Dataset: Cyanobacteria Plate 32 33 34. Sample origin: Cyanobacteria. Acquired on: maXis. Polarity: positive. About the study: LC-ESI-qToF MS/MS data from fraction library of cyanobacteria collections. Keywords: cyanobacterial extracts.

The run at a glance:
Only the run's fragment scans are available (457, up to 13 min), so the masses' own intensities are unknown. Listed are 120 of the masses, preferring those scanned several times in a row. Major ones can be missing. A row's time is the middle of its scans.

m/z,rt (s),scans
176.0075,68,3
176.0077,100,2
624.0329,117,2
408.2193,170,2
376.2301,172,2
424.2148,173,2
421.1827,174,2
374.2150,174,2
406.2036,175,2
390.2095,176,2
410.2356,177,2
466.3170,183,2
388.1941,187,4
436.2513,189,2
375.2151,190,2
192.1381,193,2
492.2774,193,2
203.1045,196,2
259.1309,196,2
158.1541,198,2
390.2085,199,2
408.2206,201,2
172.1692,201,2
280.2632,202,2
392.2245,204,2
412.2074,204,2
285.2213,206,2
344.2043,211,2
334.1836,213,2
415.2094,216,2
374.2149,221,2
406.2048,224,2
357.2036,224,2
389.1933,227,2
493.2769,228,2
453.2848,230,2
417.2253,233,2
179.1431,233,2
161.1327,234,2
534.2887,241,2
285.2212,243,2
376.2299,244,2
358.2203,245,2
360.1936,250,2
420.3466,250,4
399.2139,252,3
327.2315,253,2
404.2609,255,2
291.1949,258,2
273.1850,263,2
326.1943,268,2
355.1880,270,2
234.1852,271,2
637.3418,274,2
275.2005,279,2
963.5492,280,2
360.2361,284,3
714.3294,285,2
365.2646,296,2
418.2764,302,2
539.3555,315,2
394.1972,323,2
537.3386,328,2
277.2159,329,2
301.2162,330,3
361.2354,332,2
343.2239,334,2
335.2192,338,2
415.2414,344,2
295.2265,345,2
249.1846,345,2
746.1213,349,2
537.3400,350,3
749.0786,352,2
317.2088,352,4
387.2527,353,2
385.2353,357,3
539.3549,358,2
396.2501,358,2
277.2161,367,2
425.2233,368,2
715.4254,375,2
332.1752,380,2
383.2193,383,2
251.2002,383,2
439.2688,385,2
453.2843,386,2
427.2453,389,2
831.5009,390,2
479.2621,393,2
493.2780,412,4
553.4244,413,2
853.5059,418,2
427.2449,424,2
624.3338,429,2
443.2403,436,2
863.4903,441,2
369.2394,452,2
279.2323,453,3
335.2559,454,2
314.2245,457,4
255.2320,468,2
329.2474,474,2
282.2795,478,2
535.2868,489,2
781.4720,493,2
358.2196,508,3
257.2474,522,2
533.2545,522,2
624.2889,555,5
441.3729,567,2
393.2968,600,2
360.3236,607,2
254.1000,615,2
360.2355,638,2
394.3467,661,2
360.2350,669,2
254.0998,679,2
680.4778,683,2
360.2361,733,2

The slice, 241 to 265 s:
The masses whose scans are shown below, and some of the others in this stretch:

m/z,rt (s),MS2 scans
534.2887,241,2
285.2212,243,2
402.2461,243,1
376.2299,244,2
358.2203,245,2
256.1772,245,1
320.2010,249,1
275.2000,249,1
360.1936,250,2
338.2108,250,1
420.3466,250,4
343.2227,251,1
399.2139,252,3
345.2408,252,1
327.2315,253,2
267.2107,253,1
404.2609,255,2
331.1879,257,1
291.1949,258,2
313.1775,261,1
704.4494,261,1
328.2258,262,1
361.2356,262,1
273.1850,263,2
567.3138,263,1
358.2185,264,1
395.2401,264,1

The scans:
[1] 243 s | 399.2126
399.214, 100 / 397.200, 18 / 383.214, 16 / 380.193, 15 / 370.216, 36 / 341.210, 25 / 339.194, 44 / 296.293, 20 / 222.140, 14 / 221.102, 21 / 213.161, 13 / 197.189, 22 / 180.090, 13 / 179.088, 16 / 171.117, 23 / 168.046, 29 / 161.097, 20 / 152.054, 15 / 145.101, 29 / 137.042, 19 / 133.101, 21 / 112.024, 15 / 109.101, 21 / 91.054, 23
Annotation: Tentative composition C22H32NaO5+. A better scan would help confirm this.

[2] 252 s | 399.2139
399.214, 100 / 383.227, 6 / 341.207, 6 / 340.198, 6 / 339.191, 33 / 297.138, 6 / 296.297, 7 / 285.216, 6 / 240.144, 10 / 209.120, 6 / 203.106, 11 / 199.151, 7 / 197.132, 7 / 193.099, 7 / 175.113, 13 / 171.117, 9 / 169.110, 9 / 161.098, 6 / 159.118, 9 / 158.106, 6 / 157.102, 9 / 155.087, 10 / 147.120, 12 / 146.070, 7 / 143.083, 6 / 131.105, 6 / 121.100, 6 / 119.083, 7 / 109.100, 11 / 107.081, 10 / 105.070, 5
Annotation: Neutral losses: C2H4O2 to 339.191. Assigned product ions: 339.191 C20H28NaO3+, 203.106 C13H15O2+, 109.100 C8H13+. Tentative composition C22H32NaO5+.

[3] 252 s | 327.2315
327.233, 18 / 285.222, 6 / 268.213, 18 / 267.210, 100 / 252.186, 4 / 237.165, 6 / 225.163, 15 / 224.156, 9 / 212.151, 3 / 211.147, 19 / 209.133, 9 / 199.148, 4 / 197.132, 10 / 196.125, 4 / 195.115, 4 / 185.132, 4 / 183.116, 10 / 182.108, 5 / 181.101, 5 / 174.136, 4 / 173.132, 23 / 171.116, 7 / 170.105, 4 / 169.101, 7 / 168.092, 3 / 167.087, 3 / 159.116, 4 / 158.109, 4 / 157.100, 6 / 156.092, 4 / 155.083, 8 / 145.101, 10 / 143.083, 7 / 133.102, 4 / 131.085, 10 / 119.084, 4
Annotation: Ion formula C22H31O2+; adduct and structure open.

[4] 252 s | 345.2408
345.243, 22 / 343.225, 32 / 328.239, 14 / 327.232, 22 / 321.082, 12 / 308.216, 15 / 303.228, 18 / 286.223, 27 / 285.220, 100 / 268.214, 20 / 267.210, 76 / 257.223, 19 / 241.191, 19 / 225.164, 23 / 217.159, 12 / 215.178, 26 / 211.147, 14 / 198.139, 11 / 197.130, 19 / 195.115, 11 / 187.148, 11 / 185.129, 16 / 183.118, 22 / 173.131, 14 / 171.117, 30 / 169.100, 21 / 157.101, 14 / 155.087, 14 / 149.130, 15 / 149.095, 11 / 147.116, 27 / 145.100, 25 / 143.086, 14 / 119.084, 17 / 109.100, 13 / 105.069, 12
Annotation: Fragments: 285.220 C20H29O+, 267.210 C20H27+, 215.178 C16H23+, 171.117 C13H15+. Ion formula C22H33O3+; adduct and structure open.

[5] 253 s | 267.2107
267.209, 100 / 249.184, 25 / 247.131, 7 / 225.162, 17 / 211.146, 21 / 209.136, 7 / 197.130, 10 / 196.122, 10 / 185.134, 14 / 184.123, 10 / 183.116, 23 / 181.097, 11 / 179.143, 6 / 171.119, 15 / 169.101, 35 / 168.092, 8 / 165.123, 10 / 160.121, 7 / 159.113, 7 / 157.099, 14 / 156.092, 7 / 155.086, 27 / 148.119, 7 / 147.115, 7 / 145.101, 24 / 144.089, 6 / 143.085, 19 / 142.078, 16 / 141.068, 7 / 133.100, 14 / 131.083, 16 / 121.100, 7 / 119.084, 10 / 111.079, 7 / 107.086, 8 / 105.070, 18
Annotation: Ion formula C20H27+; adduct and structure open. May be an in-source fragment.

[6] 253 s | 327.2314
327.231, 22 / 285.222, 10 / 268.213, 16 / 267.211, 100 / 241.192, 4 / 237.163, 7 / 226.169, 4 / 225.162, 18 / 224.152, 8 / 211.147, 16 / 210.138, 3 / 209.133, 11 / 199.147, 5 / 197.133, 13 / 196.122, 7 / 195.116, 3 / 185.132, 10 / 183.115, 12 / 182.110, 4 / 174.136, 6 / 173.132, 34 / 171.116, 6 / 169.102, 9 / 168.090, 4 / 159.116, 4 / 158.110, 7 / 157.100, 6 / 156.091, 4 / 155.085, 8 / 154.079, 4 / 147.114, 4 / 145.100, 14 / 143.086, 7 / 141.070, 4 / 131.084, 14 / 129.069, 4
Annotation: Fragment formulas: 267.211 C20H27+, 173.132 C13H17+. Ion formula C22H31O2+; adduct and structure open.

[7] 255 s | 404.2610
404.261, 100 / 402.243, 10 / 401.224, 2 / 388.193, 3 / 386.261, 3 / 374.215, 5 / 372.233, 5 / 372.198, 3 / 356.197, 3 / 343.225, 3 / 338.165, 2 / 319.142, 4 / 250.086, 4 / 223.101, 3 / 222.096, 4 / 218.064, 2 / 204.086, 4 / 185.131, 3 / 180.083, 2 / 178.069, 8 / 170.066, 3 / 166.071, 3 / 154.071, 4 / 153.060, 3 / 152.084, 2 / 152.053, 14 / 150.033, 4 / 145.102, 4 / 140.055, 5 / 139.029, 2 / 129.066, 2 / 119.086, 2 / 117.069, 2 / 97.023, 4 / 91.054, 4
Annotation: Neutral losses: CH4O to 372.233. By mass alone: 145.102 C11H13+, 119.086 C9H11+, 117.069 C9H9+, 91.054 C7H7+. Possible markers: 91.054 (benzyl or tropylium). No formula scored well. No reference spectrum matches.

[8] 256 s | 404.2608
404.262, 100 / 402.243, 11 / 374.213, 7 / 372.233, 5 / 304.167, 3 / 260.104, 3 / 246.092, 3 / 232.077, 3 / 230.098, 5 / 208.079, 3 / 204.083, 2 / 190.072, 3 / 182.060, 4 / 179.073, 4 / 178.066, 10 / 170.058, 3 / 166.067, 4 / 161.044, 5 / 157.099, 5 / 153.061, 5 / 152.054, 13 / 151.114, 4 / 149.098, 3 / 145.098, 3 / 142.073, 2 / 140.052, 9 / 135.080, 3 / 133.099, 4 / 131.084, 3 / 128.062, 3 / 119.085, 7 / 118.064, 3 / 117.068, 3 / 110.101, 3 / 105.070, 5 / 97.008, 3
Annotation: Neutral losses: CH4O to 372.233. By mass alone: 119.085 C9H11+, 105.070 C8H9+. No formula scored well. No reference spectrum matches.

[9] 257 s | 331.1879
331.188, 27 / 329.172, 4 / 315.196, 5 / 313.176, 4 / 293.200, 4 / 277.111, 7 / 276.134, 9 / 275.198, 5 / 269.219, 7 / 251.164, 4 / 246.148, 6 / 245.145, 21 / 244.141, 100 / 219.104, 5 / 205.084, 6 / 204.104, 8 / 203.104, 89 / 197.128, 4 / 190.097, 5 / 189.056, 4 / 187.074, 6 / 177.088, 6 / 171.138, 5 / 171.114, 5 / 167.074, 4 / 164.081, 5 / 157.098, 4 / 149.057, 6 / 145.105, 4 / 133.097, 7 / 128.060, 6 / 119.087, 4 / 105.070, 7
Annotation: Assigned ions: 205.084 C10H14NaO3+, 203.104 C11H16NaO2+, 105.070 C8H9+. Likely formula C18H28O4 ([M+Na]+, ion C18H28NaO4+).

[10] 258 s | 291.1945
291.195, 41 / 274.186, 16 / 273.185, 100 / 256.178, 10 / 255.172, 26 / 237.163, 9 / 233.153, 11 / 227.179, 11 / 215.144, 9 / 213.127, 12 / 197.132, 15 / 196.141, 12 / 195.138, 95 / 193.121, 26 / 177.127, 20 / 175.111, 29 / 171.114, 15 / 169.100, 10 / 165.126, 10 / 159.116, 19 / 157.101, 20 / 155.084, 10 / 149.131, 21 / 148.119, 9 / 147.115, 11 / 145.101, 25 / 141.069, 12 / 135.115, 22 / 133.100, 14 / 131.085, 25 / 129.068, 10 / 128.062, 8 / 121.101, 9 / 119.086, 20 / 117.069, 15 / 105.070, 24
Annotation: Peaks explained: 273.185 C18H25O2+, 195.138 C12H19O2+, 193.121 C12H17O2+, 175.111 C12H15O+, 145.101 C11H13+, 131.085 C10H11+. Ion formula C18H27O3+; adduct and structure open.
Ranked candidates for C18H26O3 [M+H]+:
  Ecklonialactone A, CCC1OC(=O)CCCCC=CCC=CC2C1CC1OC12: 0.37
  CCC1OC2C3CC1C2C=CCC=CCCCCC(=O)O3: 0.07
  none of these: 0.56

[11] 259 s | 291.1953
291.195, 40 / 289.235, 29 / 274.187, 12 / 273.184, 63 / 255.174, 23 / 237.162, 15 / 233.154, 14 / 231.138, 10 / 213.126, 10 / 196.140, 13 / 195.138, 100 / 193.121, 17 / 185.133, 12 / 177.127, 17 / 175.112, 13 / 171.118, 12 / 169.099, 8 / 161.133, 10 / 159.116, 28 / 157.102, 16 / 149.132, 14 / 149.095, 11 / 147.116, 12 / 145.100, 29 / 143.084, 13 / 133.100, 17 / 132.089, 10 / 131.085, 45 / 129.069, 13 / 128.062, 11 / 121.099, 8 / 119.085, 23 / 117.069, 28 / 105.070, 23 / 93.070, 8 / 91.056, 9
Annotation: Assigned ions: 273.184 C18H25O2+, 195.138 C12H19O2+. Ion formula C18H27O3+; adduct and structure open.

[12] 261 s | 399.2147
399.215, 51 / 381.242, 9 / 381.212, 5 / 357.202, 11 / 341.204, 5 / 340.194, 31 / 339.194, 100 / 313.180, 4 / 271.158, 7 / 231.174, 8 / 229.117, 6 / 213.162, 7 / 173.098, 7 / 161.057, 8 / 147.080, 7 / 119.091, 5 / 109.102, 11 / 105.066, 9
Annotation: Fragment formulas: 357.202 C20H30NaO4+, 161.057 C8H10NaO2+. Ion formula C22H32NaO5+; adduct and structure open.

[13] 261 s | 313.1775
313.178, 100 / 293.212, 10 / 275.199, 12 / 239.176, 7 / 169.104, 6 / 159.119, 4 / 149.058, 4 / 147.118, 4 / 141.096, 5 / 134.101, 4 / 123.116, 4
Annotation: Neutral losses: C2H2O3 to 239.176. Tentative composition C18H26NaO3+. A better scan would help confirm this.

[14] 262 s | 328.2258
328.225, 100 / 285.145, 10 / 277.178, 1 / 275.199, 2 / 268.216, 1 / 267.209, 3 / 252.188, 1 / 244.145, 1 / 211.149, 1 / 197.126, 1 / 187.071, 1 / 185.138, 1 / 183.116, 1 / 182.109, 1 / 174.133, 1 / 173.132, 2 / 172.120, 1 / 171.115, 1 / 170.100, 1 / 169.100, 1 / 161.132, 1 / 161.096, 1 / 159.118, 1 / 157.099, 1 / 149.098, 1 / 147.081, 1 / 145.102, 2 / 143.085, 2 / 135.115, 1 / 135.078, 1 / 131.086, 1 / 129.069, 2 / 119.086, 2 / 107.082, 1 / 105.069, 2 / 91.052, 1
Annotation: By mass alone: 145.102 C11H13+, 143.085 C11H11+, 131.086 C10H11+, 129.069 C10H9+, 119.086 C9H11+. No formula scored well. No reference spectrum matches.

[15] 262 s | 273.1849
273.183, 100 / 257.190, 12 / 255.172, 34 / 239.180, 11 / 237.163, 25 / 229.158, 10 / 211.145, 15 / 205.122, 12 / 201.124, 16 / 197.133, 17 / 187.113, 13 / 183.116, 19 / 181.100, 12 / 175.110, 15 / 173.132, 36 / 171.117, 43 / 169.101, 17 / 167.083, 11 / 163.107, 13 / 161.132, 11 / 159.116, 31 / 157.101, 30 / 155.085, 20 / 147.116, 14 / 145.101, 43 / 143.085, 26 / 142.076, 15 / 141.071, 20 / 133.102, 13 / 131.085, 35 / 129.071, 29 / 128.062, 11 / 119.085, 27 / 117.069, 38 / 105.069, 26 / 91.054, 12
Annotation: Assigned product ions: 171.117 C13H15+, 145.101 C11H13+. Ion formula C18H25O2+; adduct and structure open.

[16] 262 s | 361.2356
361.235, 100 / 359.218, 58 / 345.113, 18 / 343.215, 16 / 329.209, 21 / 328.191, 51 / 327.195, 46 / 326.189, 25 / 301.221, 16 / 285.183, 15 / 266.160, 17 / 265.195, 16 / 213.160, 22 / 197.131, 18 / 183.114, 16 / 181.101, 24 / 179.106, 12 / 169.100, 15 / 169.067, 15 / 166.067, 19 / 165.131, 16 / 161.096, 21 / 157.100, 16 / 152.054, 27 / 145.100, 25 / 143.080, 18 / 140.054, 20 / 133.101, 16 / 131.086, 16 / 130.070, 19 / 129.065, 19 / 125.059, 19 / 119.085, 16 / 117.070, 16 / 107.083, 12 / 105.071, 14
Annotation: Neutral losses: CH4O to 329.209. Tentative composition C22H33O4+. A better scan would help confirm this.

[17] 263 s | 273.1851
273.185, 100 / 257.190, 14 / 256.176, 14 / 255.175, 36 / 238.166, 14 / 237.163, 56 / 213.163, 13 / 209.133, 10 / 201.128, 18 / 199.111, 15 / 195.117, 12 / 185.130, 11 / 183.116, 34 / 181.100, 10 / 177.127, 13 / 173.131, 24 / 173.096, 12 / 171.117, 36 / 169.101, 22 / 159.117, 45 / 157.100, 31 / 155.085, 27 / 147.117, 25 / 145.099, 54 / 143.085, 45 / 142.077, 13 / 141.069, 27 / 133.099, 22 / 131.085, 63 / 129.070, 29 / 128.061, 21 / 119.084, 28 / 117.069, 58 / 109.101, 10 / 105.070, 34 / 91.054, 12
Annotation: Fragments: 237.163 C18H21+, 143.085 C11H11+, 131.085 C10H11+, 117.069 C9H9+. Ion formula C18H25O2+; adduct and structure open.

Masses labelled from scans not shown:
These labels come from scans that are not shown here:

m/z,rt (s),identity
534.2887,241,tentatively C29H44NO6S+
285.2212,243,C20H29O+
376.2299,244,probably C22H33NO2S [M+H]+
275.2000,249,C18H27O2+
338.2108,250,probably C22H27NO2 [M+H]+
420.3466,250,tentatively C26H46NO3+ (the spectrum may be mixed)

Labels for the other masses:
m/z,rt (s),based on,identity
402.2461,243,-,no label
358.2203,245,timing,probably [M+H-H2O]+ of the molecule that gives 376.2299 (C22H33NO2S)
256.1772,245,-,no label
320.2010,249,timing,probably [M+H-H2O]+ of the molecule that gives 338.2108 (C22H27NO2)
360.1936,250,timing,probably [M+Na]+ of the molecule that gives 338.2108 (C22H27NO2)
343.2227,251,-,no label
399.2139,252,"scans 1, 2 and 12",tentatively C22H32NaO5+
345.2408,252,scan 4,C22H33O3+
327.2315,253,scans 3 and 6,C22H31O2+
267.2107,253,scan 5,probably C20H27+
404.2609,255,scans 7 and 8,no label
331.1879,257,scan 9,probably C18H28O4 [M+Na]+
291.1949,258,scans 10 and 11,C18H27O3+
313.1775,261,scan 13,tentatively C18H26NaO3+
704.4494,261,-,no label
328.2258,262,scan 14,no label
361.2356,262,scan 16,tentatively C22H33O4+
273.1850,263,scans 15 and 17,C18H25O2+
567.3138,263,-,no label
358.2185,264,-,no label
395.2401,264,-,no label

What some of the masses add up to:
- At 244 s, 2 masses probably come from one molecule, C22H33NO2S: 376.2299 [M+H]+ and 358.2203 [M+H-H2O]+.
- At 250 s, 3 masses probably come from one molecule, C22H27NO2: 338.2108 [M+H]+, 360.1936 [M+Na]+ and 320.2010 [M+H-H2O]+.